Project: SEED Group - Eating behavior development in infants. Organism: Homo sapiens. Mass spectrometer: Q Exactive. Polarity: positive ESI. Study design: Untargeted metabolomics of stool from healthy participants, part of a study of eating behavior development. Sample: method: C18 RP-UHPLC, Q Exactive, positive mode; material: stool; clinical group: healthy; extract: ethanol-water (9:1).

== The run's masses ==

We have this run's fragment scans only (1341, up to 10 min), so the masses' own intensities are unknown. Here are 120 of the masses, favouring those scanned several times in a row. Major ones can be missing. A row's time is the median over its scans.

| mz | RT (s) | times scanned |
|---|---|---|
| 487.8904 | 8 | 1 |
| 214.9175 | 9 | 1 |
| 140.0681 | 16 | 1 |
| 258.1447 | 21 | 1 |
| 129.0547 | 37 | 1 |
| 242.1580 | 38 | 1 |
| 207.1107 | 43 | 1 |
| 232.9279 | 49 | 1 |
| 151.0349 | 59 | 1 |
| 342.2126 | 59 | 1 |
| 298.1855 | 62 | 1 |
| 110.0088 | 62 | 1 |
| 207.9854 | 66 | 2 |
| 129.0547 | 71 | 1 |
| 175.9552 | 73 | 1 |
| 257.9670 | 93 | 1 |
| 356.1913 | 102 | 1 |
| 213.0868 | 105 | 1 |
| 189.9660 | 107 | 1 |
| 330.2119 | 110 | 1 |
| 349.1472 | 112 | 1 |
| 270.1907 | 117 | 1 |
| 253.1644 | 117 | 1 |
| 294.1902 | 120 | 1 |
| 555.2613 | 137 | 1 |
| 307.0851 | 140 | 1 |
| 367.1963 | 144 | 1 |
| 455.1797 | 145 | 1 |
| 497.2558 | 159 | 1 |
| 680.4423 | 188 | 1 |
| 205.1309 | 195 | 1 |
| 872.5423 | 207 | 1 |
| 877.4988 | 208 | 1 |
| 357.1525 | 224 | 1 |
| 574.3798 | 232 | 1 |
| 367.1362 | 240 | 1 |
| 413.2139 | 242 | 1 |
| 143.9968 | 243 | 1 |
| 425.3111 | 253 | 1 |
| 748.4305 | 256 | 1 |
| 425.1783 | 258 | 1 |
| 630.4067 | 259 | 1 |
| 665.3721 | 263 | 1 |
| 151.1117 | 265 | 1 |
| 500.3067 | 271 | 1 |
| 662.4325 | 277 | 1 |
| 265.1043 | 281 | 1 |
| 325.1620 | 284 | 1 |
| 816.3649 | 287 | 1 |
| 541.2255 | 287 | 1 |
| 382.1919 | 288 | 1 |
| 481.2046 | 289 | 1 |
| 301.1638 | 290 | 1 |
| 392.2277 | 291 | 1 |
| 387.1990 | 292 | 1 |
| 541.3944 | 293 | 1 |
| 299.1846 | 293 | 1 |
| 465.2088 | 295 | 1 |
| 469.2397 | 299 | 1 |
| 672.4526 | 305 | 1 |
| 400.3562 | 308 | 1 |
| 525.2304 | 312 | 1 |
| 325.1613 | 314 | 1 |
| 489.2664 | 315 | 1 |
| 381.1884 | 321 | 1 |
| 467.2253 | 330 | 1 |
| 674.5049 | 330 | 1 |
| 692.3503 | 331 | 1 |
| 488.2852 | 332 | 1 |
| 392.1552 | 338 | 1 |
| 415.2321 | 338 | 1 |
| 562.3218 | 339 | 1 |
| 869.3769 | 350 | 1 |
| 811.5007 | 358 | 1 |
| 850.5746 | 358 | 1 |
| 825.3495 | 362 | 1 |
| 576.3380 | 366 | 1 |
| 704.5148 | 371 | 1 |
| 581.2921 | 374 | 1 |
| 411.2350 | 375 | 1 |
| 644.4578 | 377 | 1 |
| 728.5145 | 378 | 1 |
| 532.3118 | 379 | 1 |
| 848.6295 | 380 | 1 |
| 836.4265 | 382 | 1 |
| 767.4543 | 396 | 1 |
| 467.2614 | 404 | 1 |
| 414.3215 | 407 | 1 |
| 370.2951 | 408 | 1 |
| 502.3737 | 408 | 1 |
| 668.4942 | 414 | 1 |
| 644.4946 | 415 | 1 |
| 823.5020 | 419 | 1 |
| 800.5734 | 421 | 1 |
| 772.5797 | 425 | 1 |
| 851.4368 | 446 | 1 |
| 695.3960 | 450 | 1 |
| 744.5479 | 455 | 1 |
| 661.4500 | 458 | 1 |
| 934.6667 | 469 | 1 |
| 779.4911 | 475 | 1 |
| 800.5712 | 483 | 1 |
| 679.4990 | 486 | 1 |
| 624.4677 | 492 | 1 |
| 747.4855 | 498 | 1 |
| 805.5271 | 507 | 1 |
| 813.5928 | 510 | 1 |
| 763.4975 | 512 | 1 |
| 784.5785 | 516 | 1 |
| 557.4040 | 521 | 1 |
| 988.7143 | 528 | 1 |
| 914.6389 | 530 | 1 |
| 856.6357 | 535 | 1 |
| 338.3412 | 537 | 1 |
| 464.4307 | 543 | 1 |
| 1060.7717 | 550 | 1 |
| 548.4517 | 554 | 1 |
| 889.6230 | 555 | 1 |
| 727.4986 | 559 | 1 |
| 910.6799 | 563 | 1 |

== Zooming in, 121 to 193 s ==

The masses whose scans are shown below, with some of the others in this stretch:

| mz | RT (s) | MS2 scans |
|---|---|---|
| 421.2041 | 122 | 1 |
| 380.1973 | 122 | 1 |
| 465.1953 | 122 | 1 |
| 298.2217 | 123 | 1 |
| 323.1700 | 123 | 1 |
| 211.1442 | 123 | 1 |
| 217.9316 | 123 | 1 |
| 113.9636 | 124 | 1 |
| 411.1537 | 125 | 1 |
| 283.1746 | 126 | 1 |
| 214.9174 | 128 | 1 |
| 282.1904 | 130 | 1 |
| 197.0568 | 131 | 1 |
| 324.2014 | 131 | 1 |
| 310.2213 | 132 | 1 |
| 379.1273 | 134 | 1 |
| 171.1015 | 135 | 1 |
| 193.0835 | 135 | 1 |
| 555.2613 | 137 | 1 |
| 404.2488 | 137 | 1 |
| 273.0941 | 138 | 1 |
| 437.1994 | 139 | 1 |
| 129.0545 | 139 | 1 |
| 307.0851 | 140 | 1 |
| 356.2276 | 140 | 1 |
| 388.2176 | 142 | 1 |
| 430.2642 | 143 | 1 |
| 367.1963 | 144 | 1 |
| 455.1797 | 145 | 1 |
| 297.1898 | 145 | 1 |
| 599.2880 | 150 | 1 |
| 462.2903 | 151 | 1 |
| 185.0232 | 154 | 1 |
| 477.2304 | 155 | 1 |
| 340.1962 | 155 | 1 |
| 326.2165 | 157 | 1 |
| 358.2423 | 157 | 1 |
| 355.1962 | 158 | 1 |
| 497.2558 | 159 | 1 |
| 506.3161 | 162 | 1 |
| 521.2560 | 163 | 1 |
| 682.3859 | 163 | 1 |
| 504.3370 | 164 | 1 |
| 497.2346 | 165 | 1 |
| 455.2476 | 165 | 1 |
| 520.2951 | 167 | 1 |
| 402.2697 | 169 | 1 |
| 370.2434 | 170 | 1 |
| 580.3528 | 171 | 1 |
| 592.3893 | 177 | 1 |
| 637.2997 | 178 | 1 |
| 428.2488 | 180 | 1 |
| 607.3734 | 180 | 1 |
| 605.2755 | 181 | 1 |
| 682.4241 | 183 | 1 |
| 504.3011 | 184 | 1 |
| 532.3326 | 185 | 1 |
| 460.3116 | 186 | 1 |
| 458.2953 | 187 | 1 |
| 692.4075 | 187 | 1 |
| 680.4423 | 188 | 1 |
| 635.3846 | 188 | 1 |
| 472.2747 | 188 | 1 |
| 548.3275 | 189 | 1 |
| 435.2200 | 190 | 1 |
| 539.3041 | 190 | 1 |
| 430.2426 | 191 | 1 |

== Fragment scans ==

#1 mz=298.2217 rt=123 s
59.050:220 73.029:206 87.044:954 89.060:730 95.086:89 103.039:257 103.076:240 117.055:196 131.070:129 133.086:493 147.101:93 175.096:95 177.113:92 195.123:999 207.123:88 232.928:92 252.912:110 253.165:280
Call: Neutral losses: C2H7N to 253.165. By mass alone: 95.086 C7H11+, 89.060 C4H9O2+, 87.044 C4H7O2+, 73.029 C3H5O2+, 59.050 C3H7O+. No formula scored well. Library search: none.

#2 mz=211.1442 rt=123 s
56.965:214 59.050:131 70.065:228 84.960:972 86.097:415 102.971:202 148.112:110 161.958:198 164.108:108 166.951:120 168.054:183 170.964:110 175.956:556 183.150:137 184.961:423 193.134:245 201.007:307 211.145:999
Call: The ion is C11H19N2O2+. This scan alone may not settle the call. Much of the strong signal is not assigned to this ion.

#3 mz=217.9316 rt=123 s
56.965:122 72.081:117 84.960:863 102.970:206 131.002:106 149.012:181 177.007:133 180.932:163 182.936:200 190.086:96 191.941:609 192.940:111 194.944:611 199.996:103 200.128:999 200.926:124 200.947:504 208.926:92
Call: Likely inorganic or metal-containing ion. Estimated probability 0.80.

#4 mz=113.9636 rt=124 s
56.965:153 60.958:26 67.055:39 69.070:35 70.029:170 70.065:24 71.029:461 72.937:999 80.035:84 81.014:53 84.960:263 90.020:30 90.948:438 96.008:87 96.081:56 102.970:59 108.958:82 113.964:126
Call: Reads as iron adduct ion (FeC2H4NO+). Estimated probability 0.97.

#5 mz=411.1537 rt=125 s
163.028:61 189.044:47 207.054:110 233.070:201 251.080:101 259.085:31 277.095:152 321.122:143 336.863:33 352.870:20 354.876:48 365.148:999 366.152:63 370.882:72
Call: Neutral losses: CH2O2 to 365.148. Tentative formulas, best first: C14H27N4O8S+, score 0.22. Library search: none.

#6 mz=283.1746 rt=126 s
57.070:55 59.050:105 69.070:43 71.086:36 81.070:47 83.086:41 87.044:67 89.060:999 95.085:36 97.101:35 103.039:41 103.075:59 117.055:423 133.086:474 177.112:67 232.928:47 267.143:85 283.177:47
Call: [M+H]+ of C12H26O7; probably Hexaethylene glycol, OCCOCCOCCOCCOCCOCCO or a near isomer. Estimated probability 0.76.
Peaks:
m/z 283.177 precursor
m/z 267.143 C11H23O7+ loss of CH4
m/z 177.112 C8H17O4+
m/z 117.055 C5H9O3+
m/z 103.075 C5H11O2+
m/z 103.039 C4H7O3+
m/z 89.060 C4H9O2+
m/z 87.044 C4H7O2+
m/z 83.086 C6H11+
m/z 81.070 C6H9+
m/z 69.070 C5H9+
m/z 59.050 C3H7O+
m/z 57.070 C4H9+
Structure candidates for C12H26O7 [M+H]+, most likely first:
Hexaethylene glycol, OCCOCCOCCOCCOCCOCCO: 49%
other: 51%

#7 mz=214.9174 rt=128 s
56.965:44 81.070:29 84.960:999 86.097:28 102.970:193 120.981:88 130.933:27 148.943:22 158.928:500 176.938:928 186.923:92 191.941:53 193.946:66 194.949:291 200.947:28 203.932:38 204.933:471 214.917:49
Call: Likely inorganic or metal-containing ion. Estimated probability 0.80.

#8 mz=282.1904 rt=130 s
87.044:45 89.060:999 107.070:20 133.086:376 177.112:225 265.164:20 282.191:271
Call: Likely 18-Crown-6, C1COCCOCCOCCOCCOCCO1 (C12H24O6, [M+NH4]+). Estimated probability 0.79. Likely class: Organooxygen compounds.
Peaks:
m/z 282.191 precursor
m/z 177.112 C8H17O4+
m/z 89.060 C4H9O2+
m/z 87.044 C4H7O2+
Structure candidates for C12H24O6 [M+NH4]+, most likely first:
18-Crown-6, C1COCCOCCOCCOCCOCCO1: 79%
other: 21%

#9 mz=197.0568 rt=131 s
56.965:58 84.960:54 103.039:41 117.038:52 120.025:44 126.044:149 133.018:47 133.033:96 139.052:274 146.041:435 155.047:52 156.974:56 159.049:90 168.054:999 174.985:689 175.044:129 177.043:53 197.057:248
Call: Tentative composition C11H10NaO2+. This ion alone may not settle the call. Estimated probability 0.80.
Peaks:
m/z 197.057 precursor
m/z 168.054 C10H9NaO+•
m/z 155.047 C9H8NaO+ loss of C2H2O

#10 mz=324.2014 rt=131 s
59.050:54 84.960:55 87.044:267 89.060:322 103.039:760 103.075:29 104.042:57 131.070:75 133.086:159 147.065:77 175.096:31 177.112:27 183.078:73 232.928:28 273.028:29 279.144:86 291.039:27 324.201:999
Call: Tentatively Hexaethylene glycol, OCCOCCOCCOCCOCCOCCO (C12H26O7, [M+CH3CN+H]+). This ion alone may not settle the call. Estimated probability 0.52.
Peaks:
m/z 324.201 precursor
m/z 279.144 C12H23O7+ loss of C2H7N
m/z 175.096 C8H15O4+
m/z 147.065 C6H11O4+
m/z 131.070 C6H11O3+
m/z 103.039 C4H7O3+
m/z 89.060 C4H9O2+
m/z 87.044 C4H7O2+
m/z 59.050 C3H7O+

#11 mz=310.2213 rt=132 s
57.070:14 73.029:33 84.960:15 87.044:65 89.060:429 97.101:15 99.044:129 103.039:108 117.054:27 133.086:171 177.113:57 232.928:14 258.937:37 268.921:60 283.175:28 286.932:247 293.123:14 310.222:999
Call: Tentative composition C14H32NO6+. This scan alone may not settle the call. Estimated probability 0.63.
Peaks:
m/z 310.222 precursor
m/z 177.113 C8H17O4+
m/z 117.054 C5H9O3+
m/z 103.039 C4H7O3+
m/z 99.044 C5H7O2+
m/z 89.060 C4H9O2+
m/z 87.044 C4H7O2+
m/z 73.029 C3H5O2+

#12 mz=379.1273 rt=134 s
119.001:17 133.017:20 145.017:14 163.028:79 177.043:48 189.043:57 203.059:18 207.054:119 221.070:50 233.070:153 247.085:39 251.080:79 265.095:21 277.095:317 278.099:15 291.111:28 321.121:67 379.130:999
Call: Likely metal adduct ion. Estimated probability 0.53.

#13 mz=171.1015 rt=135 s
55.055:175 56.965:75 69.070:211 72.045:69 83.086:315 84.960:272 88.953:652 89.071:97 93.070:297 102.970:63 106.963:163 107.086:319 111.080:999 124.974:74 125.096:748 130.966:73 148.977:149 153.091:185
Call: Likely formula C9H14O3 ([M+H]+, ion C9H15O3+). Estimated probability 0.79.
Peaks:
m/z 153.091 C9H13O2+ loss of H2O
m/z 125.096 C8H13O+ loss of CH2O2
m/z 111.080 C7H11O+ loss of C2H4O2
m/z 107.086 C8H11+ loss of CH2O2 + H2O
m/z 93.070 C7H9+ loss of C2H6O3
m/z 83.086 C6H11+ loss of C3H4O3
m/z 69.070 C5H9+
m/z 55.055 C4H7+

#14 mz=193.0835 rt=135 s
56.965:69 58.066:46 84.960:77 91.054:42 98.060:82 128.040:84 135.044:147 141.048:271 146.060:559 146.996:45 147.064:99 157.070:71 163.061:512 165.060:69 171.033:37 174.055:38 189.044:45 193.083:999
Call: Comes out with scan 13, and the two masses fit one molecule, C9H14O3, as [M+H]+ there and [M+Na]+ here. So this ion is probably C9H14NaO3+.

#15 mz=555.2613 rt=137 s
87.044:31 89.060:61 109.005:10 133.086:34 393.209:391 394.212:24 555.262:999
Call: Likely formula C22H44O14 ([M+Na]+, ion C22H44NaO14+). Estimated probability 0.77.
Peaks:
m/z 555.262 precursor
m/z 393.209 C16H34NaO9+
m/z 89.060 C4H9O2+
m/z 87.044 C4H7O2+
Structure candidates for C22H44O14 [M+Na]+, most likely first:
OCCOCCOCCOCCOCCOCCOCCOCCOC1OC(CO)C(O)C(O)C1O (in silico): 18%
other: 82%

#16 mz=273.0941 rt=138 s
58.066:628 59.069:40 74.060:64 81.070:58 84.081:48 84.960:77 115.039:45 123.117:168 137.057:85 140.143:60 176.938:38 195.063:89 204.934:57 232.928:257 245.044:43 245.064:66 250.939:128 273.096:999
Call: Tentative composition C10H18NaO7+. This ion alone may not settle the call.

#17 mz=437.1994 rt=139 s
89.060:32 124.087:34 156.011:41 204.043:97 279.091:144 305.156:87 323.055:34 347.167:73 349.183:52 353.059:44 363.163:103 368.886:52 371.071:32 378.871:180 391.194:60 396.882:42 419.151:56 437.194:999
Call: Neutral losses: CH2O2 to 391.194, C5H8O4 to 305.156. By mass alone: 89.060 C4H9O2+. No formula scored well. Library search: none.

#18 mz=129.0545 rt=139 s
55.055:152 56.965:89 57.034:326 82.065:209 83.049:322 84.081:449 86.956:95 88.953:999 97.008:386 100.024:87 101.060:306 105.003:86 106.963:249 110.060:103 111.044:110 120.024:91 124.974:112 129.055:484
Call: Neutral losses: H2O to 111.044, CO to 101.060, CH2O2 to 83.049, C2H2O3 to 55.055. By mass alone: 83.049 C5H7O+, 57.034 C3H5O+, 55.055 C4H7+. No formula scored well. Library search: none.

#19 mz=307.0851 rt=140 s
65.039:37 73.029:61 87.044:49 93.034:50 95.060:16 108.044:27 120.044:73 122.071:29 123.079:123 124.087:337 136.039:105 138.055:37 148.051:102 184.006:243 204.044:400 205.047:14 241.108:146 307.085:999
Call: Likely Cc1cc(C)nc(NS(=O)(=O)c2ccc(NC=O)cc2)n1 (C13H14N4O3S, [M+H]+). Estimated probability 0.73. Likely class: Benzene and substituted derivatives.
Peaks:
m/z 307.085 precursor
m/z 241.108 C13H13N4O+ loss of H2O2S
m/z 204.044 C6H10N3O3S+
m/z 184.006 C7H6NO3S+ (piece *S(=O)(=O)c1ccc(NC=O)cc1)
m/z 148.051 C7H6N3O+
m/z 138.055 C7H8NO2+
m/z 136.039 C7H6NO2+
m/z 124.087 C6H10N3+ (piece *Nc1nc(C)cc(C)n1)
m/z 123.079 C6H9N3+•
m/z 122.071 C6H8N3+ (piece *Nc1nc(C)cc(C)n1)
m/z 120.044 C7H6NO+ (piece *c1ccc(NC=O)cc1)
m/z 108.044 C6H6NO+
m/z 95.060 C5H7N2+
m/z 93.034 C6H5O+
m/z 87.044 C4H7O2+
m/z 73.029 C3H5O2+
m/z 65.039 C5H5+
Structure candidates for C13H14N4O3S [M+H]+, most likely first:
Cc1cc(C)nc(NS(=O)(=O)c2ccc(NC=O)cc2)n1: 73%
other: 27%

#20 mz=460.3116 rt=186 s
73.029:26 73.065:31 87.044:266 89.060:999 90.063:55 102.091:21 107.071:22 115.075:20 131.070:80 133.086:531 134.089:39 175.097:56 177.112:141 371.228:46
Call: Likely formula C20H42O10 ([M+NH4]+, ion C20H46NO10+). Estimated probability 0.87. Likely class: Organooxygen compounds.
Peaks:
m/z 371.228 C16H35O9+ loss of C4H11NO
m/z 177.112 C8H17O4+
m/z 175.097 C8H15O4+
m/z 131.070 C6H11O3+
m/z 89.060 C4H9O2+
m/z 87.044 C4H7O2+
Structure candidates for C20H42O10 [M+NH4]+, most likely first:
PEG-10EO, CCOCCOCCOCCOCCOCCOCCOCCOCCOCCO: 49%
other: 51%

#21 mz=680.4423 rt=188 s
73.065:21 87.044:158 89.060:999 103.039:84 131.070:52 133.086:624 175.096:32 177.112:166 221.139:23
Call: Likely formula C30H62O15 ([M+NH4]+, ion C30H66NO15+). Estimated probability 0.87. Likely class: Organooxygen compounds.
Peaks:
m/z 177.112 C8H17O4+
m/z 131.070 C6H11O3+
m/z 103.039 C4H7O3+
m/z 89.060 C4H9O2+
m/z 87.044 C4H7O2+
Structure candidates for C30H62O15 [M+NH4]+, most likely first:
CCOCCOCCOCCOCCOCCOCCOCCOCCOCCOCCOCCOCCOCCOCCO: 43%
OCCOCCOCCOCCOCCOCCOCCCCOCCOCCOCCOCCOCCOCCOCCO: 17%
other: 40%

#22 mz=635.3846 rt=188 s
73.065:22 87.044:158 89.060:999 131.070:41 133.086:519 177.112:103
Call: Likely HO-PEG14-OH, OCCOCCOCCOCCOCCOCCOCCOCCOCCOCCOCCOCCOCCOCCO (C28H58O15, [M+H]+). Estimated probability 0.83. Likely class: Organooxygen compounds.
Peaks:
m/z 177.112 C8H17O4+ (piece *CCOCCOCCOCCO)
m/z 131.070 C6H11O3+
m/z 89.060 C4H9O2+ (piece *CCOCCO)
m/z 87.044 C4H7O2+
Structure candidates for C28H58O15 [M+H]+, most likely first:
HO-PEG14-OH, OCCOCCOCCOCCOCCOCCOCCOCCOCCOCCOCCOCCOCCOCCO: 83%
other: 17%

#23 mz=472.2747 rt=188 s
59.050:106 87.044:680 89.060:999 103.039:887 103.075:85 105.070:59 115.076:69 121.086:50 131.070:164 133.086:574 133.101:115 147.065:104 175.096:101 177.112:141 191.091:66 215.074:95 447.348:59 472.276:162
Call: Likely formula C20H38O11 ([M+NH4]+, ion C20H42NO11+). Estimated probability 0.85.
Peaks:
m/z 472.276 precursor
m/z 191.091 C8H15O5+
m/z 177.112 C8H17O4+
m/z 175.096 C8H15O4+
m/z 147.065 C6H11O4+
m/z 131.070 C6H11O3+
m/z 121.086 C5H13O3+
m/z 115.076 C6H11O2+
m/z 105.070 C8H9+
m/z 103.075 C5H11O2+
m/z 103.039 C4H7O3+
m/z 89.060 C4H9O2+
m/z 87.044 C4H7O2+
m/z 59.050 C3H7O+
Structure candidates for C20H38O11 [M+NH4]+, most likely first:
O=C1COCCOCCOCCOCCOCCOCCOCCOCCOCCO1 (in silico): 15%
C=COCCOCCOCCOCCOCCOCCOCCOCCOCC(=O)O: 3%
other: 82%

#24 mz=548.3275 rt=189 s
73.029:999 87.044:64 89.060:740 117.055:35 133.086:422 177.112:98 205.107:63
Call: Likely formula C23H46O13 ([M+NH4]+, ion C23H50NO13+). Estimated probability 0.88. Likely class: Carboxylic acids and derivatives.
Peaks:
m/z 205.107 C9H17O5+
m/z 177.112 C8H17O4+
m/z 89.060 C4H9O2+
m/z 87.044 C4H7O2+
m/z 73.029 C3H5O2+
Structure candidates for C23H46O13 [M+NH4]+, most likely first:
O=COCCOCCOCCOCCOCCOCCOCCOCCOCCOCCOCCO (in silico): 20%
other: 80%

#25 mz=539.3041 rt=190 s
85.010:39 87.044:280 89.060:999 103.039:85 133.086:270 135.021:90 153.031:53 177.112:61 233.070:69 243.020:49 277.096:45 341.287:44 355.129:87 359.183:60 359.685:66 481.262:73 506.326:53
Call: Tentatively COCCOCCOCCOCCOCCOCCOCCOCCOCCOCCOCCO (C23H48O12, [M+Na]+). This ion alone may not settle the call. Estimated probability 0.61.
Peaks:
m/z 177.112 C8H17O4+
m/z 103.039 C4H7O3+
m/z 89.060 C4H9O2+
m/z 87.044 C4H7O2+

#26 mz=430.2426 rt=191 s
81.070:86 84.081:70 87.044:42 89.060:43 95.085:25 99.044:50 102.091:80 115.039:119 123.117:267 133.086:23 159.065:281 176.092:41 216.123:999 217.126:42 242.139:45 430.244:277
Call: Likely COC(=O)CCC(=O)OCCN1C(C)(C)CC(OC(=O)CCC(=O)OC)CC1(C)C (C21H35NO8, [M+H]+). Estimated probability 0.78. Likely class: Carboxylic acids and derivatives.
Peaks:
m/z 430.244 precursor
m/z 242.139 C12H20NO4+
m/z 216.123 C10H18NO4+
m/z 176.092 C7H14NO4+
m/z 159.065 C7H11O4+ (piece *CCOC(=O)CCC(=O)OC)
m/z 123.117 C9H15+
m/z 115.039 C5H7O3+ (piece *C(=O)CCC(=O)OC)
m/z 102.091 C5H12NO+
m/z 99.044 C5H7O2+
m/z 89.060 C4H9O2+ (piece *CCC(=O)OC)
m/z 87.044 C4H7O2+ (piece *CCC(=O)OC)
m/z 84.081 C5H10N+ tetrahydropyridinium (piperidine type)
m/z 81.070 C6H9+
Structure candidates for C21H35NO8 [M+H]+, most likely first:
COC(=O)CCC(=O)OCCN1C(C)(C)CC(OC(=O)CCC(=O)OC)CC1(C)C: 78%
other: 22%

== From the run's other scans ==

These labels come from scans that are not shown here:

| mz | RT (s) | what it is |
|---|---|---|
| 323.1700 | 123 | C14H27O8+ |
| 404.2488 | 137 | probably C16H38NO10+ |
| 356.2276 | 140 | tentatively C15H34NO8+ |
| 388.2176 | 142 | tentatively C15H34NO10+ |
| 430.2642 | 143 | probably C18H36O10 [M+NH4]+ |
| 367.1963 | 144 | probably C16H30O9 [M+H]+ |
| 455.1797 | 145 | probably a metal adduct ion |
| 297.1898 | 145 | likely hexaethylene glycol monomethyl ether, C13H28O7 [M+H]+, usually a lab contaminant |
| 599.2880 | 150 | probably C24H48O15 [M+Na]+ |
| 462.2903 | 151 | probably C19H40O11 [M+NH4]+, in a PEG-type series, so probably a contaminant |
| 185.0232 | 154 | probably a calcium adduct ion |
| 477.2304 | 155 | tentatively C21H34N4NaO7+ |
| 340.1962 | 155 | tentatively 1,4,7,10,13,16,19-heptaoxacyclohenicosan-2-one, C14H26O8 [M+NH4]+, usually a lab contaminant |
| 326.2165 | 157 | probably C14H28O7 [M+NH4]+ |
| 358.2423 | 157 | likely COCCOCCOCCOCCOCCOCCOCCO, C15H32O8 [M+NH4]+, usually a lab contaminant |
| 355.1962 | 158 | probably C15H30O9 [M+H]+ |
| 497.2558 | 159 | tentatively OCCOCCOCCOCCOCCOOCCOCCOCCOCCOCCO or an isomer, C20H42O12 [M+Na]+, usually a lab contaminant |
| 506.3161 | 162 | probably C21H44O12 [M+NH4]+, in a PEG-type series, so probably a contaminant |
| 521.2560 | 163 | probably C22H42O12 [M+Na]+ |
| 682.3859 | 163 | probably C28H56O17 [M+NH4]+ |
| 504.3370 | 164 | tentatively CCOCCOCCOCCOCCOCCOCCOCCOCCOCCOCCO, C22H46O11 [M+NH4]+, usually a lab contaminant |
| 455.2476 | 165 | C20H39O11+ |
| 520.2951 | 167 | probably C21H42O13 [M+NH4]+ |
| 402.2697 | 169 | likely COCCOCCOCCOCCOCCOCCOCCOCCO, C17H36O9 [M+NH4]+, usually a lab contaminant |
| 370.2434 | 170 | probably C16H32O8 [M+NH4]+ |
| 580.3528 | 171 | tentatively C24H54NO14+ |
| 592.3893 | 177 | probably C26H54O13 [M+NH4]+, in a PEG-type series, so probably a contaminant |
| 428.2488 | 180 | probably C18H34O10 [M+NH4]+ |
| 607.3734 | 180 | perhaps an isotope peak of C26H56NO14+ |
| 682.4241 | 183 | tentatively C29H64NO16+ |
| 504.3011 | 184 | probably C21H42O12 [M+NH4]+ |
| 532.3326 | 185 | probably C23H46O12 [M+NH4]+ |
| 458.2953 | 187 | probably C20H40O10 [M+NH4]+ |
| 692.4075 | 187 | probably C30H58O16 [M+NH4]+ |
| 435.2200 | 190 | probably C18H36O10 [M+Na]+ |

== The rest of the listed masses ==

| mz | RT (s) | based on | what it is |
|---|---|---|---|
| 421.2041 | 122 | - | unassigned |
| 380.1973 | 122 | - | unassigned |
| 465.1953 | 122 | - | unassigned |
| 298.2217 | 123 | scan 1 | unassigned |
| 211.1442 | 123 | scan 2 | probably C11H19N2O2+ (the spectrum may be mixed) |
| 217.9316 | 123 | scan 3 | probably an inorganic or metal-containing ion |
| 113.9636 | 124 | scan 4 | probably an iron adduct ion |
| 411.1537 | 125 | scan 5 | unassigned |
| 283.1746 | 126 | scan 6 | likely Hexaethylene glycol or an isomer, C12H26O7 [M+H]+, usually a lab contaminant |
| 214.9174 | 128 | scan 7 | probably an inorganic or metal-containing ion |
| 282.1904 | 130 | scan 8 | likely 18-Crown-6, C12H24O6 [M+NH4]+, usually a lab contaminant |
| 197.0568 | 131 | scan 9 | tentatively C11H10NaO2+ |
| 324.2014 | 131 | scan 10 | tentatively Hexaethylene glycol, C12H26O7 [M+CH3CN+H]+, usually a lab contaminant |
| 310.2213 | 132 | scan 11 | tentatively C14H32NO6+ |
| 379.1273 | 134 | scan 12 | probably a metal adduct ion |
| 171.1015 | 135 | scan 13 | probably C9H14O3 [M+H]+ |
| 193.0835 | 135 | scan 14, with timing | probably [M+Na]+ of the molecule that gives 171.1015 (C9H14O3) |
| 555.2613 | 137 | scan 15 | probably C22H44O14 [M+Na]+ |
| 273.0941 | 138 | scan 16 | tentatively C10H18NaO7+ |
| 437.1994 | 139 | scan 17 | unassigned |
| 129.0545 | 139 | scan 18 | unassigned |
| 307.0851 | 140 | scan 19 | likely Cc1cc(C)nc(NS(=O)(=O)c2ccc(NC=O)cc2)n1, C13H14N4O3S [M+H]+ |
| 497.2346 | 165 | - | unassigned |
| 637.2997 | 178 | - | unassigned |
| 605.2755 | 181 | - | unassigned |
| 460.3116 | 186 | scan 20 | probably C20H42O10 [M+NH4]+ |
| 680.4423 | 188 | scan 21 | probably C30H62O15 [M+NH4]+, in a PEG-type series, so probably a contaminant |
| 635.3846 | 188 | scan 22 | likely HO-PEG14-OH, C28H58O15 [M+H]+, usually a lab contaminant |
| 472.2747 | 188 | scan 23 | probably C20H38O11 [M+NH4]+ |
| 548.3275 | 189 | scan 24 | probably C23H46O13 [M+NH4]+ |
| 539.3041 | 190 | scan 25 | tentatively COCCOCCOCCOCCOCCOCCOCCOCCOCCOCCOCCO, C23H48O12 [M+Na]+, usually a lab contaminant |
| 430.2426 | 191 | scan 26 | likely COC(=O)CCC(=O)OCCN1C(C)(C)CC(OC(=O)CCC(=O)OC)CC1(C)C, C21H35NO8 [M+H]+, usually a lab contaminant |

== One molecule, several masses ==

- At 135 s, 2 masses probably come from one molecule, C9H14O3: 171.1015 [M+H]+ and 193.0835 [M+Na]+.